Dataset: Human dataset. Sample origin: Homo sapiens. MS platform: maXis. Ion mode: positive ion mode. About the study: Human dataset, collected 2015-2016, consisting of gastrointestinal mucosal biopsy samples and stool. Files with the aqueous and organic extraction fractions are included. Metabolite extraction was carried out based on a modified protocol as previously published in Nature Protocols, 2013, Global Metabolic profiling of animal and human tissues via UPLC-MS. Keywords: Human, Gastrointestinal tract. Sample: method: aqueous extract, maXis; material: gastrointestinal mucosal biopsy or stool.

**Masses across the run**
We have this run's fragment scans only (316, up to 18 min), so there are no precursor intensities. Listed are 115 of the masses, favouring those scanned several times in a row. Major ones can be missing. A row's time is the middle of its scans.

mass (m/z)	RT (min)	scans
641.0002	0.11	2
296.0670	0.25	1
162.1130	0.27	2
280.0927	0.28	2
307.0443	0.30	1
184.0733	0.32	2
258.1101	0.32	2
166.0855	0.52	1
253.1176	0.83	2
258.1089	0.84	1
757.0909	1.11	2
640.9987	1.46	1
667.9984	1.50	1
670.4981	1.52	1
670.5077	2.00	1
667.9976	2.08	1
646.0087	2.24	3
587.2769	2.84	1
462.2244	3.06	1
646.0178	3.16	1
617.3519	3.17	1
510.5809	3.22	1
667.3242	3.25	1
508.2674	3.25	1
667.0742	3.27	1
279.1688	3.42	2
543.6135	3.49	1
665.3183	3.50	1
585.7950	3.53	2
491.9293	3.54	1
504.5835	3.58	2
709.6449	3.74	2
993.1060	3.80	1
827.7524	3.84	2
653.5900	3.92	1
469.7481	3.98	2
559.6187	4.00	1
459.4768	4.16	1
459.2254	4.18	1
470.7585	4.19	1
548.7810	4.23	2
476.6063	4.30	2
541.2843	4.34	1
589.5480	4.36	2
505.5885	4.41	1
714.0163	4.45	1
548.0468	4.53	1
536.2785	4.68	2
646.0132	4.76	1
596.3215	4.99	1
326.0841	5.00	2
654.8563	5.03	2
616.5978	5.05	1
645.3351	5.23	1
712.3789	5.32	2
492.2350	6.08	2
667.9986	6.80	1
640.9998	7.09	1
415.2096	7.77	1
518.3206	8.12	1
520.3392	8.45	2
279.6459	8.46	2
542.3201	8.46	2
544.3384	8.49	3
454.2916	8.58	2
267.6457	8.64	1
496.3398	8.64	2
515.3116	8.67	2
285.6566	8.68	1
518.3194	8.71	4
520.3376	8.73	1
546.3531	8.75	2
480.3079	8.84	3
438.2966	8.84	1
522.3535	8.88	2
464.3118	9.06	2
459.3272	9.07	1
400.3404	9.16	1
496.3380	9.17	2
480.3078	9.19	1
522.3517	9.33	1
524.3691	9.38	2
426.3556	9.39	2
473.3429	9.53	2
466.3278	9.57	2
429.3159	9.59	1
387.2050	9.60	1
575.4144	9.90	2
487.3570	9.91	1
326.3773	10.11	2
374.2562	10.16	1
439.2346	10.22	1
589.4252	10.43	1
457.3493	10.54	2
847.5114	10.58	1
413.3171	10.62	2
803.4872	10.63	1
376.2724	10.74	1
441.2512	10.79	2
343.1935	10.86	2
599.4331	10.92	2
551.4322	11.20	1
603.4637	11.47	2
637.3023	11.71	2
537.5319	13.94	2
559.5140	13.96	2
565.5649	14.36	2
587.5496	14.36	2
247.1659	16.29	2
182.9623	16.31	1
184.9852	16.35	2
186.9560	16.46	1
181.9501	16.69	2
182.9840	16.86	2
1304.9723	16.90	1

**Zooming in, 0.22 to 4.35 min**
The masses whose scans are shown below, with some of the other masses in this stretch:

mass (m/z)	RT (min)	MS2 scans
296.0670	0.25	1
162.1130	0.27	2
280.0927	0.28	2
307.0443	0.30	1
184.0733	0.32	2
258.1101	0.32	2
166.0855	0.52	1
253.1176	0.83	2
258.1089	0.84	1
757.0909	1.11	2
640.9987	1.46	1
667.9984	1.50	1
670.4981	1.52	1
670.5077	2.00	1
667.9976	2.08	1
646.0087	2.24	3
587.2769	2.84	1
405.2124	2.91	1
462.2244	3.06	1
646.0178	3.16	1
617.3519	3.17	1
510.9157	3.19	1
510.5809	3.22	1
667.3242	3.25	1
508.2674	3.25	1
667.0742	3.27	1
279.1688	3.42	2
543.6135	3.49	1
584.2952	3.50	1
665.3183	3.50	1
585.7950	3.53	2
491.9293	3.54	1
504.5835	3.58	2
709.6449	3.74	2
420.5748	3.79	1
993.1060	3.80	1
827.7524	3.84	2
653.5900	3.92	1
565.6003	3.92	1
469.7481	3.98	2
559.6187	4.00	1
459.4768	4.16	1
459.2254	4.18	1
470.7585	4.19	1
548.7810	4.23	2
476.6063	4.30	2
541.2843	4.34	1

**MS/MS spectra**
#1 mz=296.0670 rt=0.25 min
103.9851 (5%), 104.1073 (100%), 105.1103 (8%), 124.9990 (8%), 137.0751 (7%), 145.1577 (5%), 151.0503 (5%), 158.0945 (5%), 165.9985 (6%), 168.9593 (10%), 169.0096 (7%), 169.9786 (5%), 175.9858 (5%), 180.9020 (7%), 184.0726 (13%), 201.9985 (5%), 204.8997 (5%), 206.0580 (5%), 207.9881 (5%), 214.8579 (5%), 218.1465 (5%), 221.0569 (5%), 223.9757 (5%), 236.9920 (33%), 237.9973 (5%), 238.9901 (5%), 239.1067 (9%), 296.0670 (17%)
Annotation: Neutral losses: C3H9N to 236.9920. Fragments with one fitting formula: 104.1073 C5H14NO+.

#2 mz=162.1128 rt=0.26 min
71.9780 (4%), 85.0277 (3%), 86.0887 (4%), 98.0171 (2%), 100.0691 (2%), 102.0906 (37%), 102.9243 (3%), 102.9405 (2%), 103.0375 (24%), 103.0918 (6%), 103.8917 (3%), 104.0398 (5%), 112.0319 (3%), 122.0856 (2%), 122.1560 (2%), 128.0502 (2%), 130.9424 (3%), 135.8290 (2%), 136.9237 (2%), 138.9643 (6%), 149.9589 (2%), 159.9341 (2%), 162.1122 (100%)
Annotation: Ion formula C7H16NO3+; adduct and structure open. A better scan would help confirm this.
Peak assignments: 85.0277 = C4H5O2+; 102.0906 = C5H12NO+; 103.0375 = C4H7O3+; 162.1122 = C7H16NO3+ (precursor)

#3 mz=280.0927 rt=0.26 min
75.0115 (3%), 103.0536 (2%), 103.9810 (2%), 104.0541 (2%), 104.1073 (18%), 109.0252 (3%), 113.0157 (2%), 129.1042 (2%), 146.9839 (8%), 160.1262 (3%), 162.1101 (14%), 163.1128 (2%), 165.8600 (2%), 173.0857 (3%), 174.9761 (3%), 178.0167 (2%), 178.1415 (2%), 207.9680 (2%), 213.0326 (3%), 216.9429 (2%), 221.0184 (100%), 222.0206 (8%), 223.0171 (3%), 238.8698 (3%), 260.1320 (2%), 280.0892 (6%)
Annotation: Tentatively Glycero-3-phosphocholine, C[N+](C)(C)CCOP(=O)([O-])OCC(O)CO (C8H20NO6P, [M+Na]+). Likely class: Glycerophospholipids.
Possible structures for C8H20NO6P [M+Na]+ (probability): 0.58 Glycero-3-phosphocholine, C[N+](C)(C)CCOP(=O)([O-])OCC(O)CO; 0.11 beta-glycerylphosphocholine, C[N+](C)(C)CCOP(=O)([O-])OC(CO)CO; 0.31 none of these
Peak assignments: 104.1073 = C5H14NO+; 146.9839 = C4H4O4P+; 221.0184 = C5H11NaO6P+; 280.0892 = C8H20NNaO6P+ (precursor)

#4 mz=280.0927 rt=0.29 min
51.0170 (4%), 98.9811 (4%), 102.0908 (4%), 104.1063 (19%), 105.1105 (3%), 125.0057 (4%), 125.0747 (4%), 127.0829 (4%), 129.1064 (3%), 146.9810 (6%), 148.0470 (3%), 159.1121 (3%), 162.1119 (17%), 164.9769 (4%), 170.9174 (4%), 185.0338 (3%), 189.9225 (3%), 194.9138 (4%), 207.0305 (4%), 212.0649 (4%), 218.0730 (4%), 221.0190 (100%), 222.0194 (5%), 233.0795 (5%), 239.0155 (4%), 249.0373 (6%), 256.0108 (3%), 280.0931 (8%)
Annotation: Tentatively Glycero-3-phosphocholine, C[N+](C)(C)CCOP(=O)([O-])OCC(O)CO (C8H20NO6P, [M+Na]+).
Possible structures for C8H20NO6P [M+Na]+ (probability): 0.58 Glycero-3-phosphocholine, C[N+](C)(C)CCOP(=O)([O-])OCC(O)CO; 0.12 beta-glycerylphosphocholine, C[N+](C)(C)CCOP(=O)([O-])OC(CO)CO; 0.30 none of these
Peak assignments: 104.1063 = C5H14NO+; 146.9810 = C2H5NaO4P+; 162.1119 = C7H16NO3+; 221.0190 = C5H11NaO6P+; 280.0931 = C8H20NNaO6P+ (precursor)

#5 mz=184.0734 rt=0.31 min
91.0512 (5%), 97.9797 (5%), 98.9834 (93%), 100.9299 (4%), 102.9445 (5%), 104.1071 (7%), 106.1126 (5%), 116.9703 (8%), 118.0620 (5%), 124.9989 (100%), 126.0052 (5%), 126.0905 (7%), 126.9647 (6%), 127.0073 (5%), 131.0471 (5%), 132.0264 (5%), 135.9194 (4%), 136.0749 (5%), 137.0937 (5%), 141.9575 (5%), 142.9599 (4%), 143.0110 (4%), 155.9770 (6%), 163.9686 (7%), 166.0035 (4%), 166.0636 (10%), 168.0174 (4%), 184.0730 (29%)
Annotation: Ion formula C5H15NO4P+; adduct and structure open. A better scan would help confirm this.
Peak assignments: 98.9834 = H4O4P+; 104.1071 = C5H14NO+; 124.9989 = C2H6O4P+; 166.0636 = C5H13NO3P+; 184.0730 = C5H15NO4P+ (precursor)

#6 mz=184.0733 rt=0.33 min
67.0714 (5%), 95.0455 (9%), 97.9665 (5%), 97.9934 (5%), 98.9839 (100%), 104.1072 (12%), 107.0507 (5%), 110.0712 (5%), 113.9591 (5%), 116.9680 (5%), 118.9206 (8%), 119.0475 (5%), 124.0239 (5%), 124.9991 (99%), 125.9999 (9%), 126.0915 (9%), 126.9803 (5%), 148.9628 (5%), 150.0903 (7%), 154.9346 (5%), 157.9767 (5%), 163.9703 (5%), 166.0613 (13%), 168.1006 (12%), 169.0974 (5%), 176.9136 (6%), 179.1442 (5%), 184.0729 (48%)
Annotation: Ion formula C5H15NO4P+; adduct and structure open. A better scan would help confirm this.
Peak assignments: 98.9839 = H4O4P+; 104.1072 = C5H14NO+; 124.9991 = C2H6O4P+; 166.0613 = C5H13NO3P+; 184.0729 = C5H15NO4P+ (precursor)

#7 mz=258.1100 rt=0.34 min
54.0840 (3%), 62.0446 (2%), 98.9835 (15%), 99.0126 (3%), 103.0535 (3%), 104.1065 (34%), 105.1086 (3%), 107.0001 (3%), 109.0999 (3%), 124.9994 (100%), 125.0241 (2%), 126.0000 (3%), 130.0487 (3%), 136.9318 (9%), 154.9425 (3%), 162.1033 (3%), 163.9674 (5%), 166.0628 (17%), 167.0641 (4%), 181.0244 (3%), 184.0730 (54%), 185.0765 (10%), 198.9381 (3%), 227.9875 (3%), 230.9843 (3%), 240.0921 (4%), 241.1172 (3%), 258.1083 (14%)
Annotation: Comes out with scan 3, and the two masses fit one molecule, C8H20NO6P, as [M+Na]+ there and [M+H]+ here. Tentative: Glycero-3-phosphocholine (C8H20NO6P, [M+H]+), C[N+](C)(C)CCOP(=O)([O-])OCC(O)CO, or a close isomer.
Peak assignments: 98.9835 = H4O4P+; 104.1065 = C5H14NO+; 124.9994 = C2H6O4P+; 166.0628 = C5H13NO3P+; 181.0244 = C5H10O5P+; 184.0730 = C5H15NO4P+; 258.1083 = C8H21NO6P+ (precursor)

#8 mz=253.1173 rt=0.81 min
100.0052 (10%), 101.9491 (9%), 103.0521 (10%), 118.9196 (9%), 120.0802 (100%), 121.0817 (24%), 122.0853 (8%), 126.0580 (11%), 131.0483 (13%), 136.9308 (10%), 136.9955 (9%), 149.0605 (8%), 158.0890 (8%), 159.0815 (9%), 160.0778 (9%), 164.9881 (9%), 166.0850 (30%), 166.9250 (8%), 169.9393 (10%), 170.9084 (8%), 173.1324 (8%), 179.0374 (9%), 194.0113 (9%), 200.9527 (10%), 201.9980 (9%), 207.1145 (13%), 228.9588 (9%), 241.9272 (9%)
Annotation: Ion C12H17N2O4+, likely [M+H]+ of C12H16N2O4; structure open.
Peak assignments: 120.0802 = C8H10N+; 131.0483 = C9H7O+; 149.0605 = C9H9O2+; 166.0850 = C9H12NO2+

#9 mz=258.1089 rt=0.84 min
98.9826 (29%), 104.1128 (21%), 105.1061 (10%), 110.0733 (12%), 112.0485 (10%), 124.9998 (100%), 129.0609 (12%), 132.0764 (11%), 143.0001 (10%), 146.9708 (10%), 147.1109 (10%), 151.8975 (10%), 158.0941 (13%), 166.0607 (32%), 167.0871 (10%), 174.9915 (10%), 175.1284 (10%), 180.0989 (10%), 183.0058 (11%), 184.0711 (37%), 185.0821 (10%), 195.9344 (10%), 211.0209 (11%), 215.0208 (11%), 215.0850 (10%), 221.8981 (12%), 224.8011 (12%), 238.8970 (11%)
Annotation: Tentative composition C8H21NO6P+.

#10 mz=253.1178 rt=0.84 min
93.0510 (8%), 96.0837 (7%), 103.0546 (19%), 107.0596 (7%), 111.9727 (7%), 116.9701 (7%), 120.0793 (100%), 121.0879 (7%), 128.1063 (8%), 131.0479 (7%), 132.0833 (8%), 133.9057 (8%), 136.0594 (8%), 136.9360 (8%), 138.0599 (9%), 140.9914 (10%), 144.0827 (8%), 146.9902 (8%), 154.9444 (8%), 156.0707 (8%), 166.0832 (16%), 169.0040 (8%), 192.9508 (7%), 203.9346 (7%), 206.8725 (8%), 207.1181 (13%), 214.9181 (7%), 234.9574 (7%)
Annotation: [M+H]+ of C12H16N2O4; a weak lead is Ser-phe, NC(CO)C(=O)NC(Cc1ccccc1)C(=O)O or something close to it.
Possible structures for C12H16N2O4 [M+H]+ (probability): 0.15 Ser-phe, NC(CO)C(=O)NC(Cc1ccccc1)C(=O)O; 0.11 H-Phe-Ser-OH, NC(Cc1ccccc1)C(=O)NC(CO)C(=O)O; 0.74 none of these
Peak assignments: 103.0546 = C8H7+; 107.0596 = C6H7N2+; 120.0793 = C8H10N+; 128.1063 = C7H14NO+; 131.0479 = C9H7O+; 136.0594 = C4H10NO4+; 140.9914 = C4HN2O4+

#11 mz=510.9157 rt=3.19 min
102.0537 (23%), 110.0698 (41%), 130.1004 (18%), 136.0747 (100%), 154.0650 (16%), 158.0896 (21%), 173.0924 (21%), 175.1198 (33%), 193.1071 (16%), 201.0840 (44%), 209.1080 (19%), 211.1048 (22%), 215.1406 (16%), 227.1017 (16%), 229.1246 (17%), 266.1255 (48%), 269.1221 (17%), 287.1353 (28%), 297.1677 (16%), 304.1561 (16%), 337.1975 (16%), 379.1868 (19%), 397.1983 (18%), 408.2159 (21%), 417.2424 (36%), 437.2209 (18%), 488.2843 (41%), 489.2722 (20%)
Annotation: Fragments with one fitting formula: 102.0537 C4H8NO2+.

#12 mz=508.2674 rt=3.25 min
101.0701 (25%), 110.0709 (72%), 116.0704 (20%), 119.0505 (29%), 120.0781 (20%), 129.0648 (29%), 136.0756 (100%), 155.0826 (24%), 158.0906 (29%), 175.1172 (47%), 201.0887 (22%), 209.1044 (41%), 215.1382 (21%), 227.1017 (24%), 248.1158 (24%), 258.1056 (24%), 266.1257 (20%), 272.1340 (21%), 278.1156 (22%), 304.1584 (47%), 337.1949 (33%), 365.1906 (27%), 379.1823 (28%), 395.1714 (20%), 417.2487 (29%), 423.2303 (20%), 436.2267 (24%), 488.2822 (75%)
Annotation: Fragments with one fitting formula: 116.0704 C5H10NO2+, 101.0701 C4H9N2O+.

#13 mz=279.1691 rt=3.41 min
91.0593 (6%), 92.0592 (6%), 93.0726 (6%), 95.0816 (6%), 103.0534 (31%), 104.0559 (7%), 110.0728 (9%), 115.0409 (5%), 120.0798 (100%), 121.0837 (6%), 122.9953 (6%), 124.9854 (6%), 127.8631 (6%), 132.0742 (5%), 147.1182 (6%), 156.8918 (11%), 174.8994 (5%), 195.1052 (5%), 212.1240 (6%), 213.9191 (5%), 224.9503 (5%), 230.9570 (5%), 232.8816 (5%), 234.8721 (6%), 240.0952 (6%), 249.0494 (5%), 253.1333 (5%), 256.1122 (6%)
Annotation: [M+H]+ of C15H22N2O3; a weak lead is Phenylalanylisoleucine, CCC(C)C(NC(=O)C(N)Cc1ccccc1)C(=O)O or something close to it.
Peak assignments: 103.0534 = C8H7+; 120.0798 = C8H10N+

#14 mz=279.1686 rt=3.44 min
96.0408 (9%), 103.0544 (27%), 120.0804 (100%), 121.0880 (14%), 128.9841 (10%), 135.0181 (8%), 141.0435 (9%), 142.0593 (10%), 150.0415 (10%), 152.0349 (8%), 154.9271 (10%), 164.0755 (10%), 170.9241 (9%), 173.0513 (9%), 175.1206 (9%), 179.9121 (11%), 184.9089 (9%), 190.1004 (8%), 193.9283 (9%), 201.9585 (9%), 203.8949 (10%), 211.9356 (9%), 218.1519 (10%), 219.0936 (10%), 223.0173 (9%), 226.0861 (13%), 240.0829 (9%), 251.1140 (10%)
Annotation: Tentative composition C15H23N2O3+.
Possible structures for C15H22N2O3 [M+H]+ (probability): 0.10 H-Phe-Leu-OH, CC(C)CC(NC(=O)C(N)Cc1ccccc1)C(=O)O; 0.90 none of these
Peak assignments: 103.0544 = C8H7+; 120.0804 = C8H10N+; 141.0435 = C9H5N2+; 152.0349 = C7H6NO3+; 218.1519 = C14H20NO+

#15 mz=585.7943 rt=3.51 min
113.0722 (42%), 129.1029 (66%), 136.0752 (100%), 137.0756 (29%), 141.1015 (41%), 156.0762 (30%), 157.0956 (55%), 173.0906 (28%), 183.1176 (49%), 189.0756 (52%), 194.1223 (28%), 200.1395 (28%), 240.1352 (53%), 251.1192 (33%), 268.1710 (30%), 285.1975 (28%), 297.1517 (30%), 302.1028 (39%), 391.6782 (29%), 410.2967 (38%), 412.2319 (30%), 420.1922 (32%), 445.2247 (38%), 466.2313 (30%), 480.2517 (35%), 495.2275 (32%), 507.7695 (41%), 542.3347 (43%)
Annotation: Fragments with one fitting formula: 129.1029 C6H13N2O+.

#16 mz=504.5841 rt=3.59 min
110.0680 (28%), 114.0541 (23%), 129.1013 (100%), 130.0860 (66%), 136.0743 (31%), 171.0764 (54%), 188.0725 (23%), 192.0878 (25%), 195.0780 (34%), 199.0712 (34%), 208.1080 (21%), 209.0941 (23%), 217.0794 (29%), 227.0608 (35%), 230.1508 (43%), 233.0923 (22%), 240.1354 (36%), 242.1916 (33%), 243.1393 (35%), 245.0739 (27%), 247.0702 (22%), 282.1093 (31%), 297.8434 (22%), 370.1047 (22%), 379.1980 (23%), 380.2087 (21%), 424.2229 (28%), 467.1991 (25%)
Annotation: Unassigned.

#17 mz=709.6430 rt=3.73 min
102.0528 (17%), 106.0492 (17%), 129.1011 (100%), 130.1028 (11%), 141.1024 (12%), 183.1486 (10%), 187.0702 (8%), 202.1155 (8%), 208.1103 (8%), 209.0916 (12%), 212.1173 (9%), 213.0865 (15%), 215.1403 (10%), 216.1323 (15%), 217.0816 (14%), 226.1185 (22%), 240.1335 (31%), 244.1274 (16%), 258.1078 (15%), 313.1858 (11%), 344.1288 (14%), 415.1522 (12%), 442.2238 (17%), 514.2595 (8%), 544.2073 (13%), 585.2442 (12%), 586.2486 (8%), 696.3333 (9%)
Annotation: Fragments with one fitting formula: 106.0492 C3H8NO3+.

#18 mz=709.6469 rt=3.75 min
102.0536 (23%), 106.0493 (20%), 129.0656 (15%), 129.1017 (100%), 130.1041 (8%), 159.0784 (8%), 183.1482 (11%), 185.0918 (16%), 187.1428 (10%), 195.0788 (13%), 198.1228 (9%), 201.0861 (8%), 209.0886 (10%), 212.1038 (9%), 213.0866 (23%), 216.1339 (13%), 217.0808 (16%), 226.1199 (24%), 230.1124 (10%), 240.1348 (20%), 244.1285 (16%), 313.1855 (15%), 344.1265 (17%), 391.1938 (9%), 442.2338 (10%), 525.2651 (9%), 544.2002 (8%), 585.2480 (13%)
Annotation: Fragments with one fitting formula: 106.0493 C3H8NO3+, 102.0536 C4H8NO2+. Ranked ion formulas (unconfirmed): C43H85N2O5+, score 0.16.

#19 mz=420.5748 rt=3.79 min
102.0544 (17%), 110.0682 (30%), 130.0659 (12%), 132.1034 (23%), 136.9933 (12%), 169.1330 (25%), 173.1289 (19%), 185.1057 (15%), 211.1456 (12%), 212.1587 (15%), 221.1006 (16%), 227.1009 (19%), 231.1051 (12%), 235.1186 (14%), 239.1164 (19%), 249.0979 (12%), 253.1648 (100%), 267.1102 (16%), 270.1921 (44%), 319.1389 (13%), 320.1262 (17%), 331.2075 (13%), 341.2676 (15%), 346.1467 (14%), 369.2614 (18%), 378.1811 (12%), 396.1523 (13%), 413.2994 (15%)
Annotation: Fragments with one fitting formula: 130.0659 C9H8N+, 102.0544 C4H8NO2+.

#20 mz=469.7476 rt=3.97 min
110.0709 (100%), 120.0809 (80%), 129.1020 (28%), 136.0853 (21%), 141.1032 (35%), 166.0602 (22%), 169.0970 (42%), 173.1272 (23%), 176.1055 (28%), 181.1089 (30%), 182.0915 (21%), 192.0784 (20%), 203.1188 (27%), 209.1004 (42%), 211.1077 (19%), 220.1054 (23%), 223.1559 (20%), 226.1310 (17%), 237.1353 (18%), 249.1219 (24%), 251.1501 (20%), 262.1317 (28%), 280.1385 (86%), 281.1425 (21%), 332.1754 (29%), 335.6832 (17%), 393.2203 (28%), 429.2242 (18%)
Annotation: Fragments with one fitting formula: 141.1032 C7H13N2O+, 120.0809 C8H10N+.

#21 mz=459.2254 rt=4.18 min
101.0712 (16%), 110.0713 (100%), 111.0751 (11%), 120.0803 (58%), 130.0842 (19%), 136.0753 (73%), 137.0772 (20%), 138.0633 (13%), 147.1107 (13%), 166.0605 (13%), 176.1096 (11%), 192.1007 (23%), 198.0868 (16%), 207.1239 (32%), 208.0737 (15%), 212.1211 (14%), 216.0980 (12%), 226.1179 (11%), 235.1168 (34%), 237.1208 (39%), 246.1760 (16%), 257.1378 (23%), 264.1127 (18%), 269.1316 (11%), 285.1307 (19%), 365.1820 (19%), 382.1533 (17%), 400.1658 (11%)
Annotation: Fragments with one fitting formula: 120.0803 C8H10N+, 101.0712 C4H9N2O+.

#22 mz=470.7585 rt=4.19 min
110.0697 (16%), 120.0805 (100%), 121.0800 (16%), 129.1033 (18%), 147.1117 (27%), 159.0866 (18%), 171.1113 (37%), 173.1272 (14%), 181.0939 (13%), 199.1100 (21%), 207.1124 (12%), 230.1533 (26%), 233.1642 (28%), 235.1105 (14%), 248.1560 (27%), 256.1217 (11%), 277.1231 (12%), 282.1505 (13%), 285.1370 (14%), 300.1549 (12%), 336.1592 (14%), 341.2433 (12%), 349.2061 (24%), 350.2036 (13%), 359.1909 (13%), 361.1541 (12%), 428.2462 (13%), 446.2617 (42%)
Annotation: Fragments with one fitting formula: 147.1117 C6H15N2O2+, 120.0805 C8H10N+.

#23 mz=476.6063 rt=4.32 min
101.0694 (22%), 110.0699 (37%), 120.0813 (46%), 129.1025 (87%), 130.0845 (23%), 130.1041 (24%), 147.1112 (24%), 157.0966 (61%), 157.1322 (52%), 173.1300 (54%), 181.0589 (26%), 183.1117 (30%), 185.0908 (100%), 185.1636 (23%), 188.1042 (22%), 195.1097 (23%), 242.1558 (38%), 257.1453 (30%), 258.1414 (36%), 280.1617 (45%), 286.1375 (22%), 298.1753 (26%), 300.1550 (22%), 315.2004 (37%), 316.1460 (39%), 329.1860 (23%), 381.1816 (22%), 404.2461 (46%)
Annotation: Fragments with one fitting formula: 147.1112 C6H15N2O2+, 120.0813 C8H10N+, 101.0694 C4H9N2O+.

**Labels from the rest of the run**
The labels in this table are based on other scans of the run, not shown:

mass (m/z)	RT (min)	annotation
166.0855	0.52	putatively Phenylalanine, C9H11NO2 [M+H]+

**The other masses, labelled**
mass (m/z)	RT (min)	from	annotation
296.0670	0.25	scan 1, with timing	probably [M+K]+ of the molecule that gives 258.1101 (tentatively Glycero-3-phosphocholine or an isomer)
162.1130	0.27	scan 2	probably C7H16NO3+
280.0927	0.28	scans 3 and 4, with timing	probably [M+Na]+ of the molecule that gives 258.1101 (tentatively Glycero-3-phosphocholine or an isomer)
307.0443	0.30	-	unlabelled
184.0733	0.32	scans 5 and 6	probably C5H15NO4P+
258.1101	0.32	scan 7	tentatively Glycero-3-phosphocholine or an isomer, C8H20NO6P [M+H]+
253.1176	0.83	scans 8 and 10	tentatively Ser-phe or an isomer, C12H16N2O4 [M+H]+
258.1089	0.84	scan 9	tentatively C8H21NO6P+
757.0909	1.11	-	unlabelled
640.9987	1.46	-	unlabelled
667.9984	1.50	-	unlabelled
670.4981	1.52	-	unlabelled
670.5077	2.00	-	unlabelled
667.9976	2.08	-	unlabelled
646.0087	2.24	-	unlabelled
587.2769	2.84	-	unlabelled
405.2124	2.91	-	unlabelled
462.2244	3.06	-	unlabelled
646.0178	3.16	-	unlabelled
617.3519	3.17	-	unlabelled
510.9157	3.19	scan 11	unlabelled
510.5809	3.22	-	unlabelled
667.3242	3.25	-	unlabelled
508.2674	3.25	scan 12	unlabelled
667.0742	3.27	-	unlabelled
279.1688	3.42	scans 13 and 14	tentatively Phenylalanylisoleucine or an isomer, C15H22N2O3 [M+H]+
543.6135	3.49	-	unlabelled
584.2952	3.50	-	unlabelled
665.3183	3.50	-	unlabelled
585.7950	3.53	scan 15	unlabelled
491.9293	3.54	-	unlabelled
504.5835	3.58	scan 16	unlabelled
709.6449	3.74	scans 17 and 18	unlabelled
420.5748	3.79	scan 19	unlabelled
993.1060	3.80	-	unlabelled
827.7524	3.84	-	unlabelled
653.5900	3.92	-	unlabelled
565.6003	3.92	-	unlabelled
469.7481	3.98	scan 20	unlabelled
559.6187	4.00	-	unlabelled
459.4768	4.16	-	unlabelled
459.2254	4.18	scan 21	unlabelled
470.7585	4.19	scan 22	unlabelled
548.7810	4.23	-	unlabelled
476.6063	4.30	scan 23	unlabelled
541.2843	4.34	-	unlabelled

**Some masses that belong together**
- At 0.32 min, 3 masses probably come from one molecule, tentatively Glycero-3-phosphocholine or an isomer (C8H20NO6P): 258.1101 [M+H]+, 280.0927 [M+Na]+ and 296.0670 [M+K]+.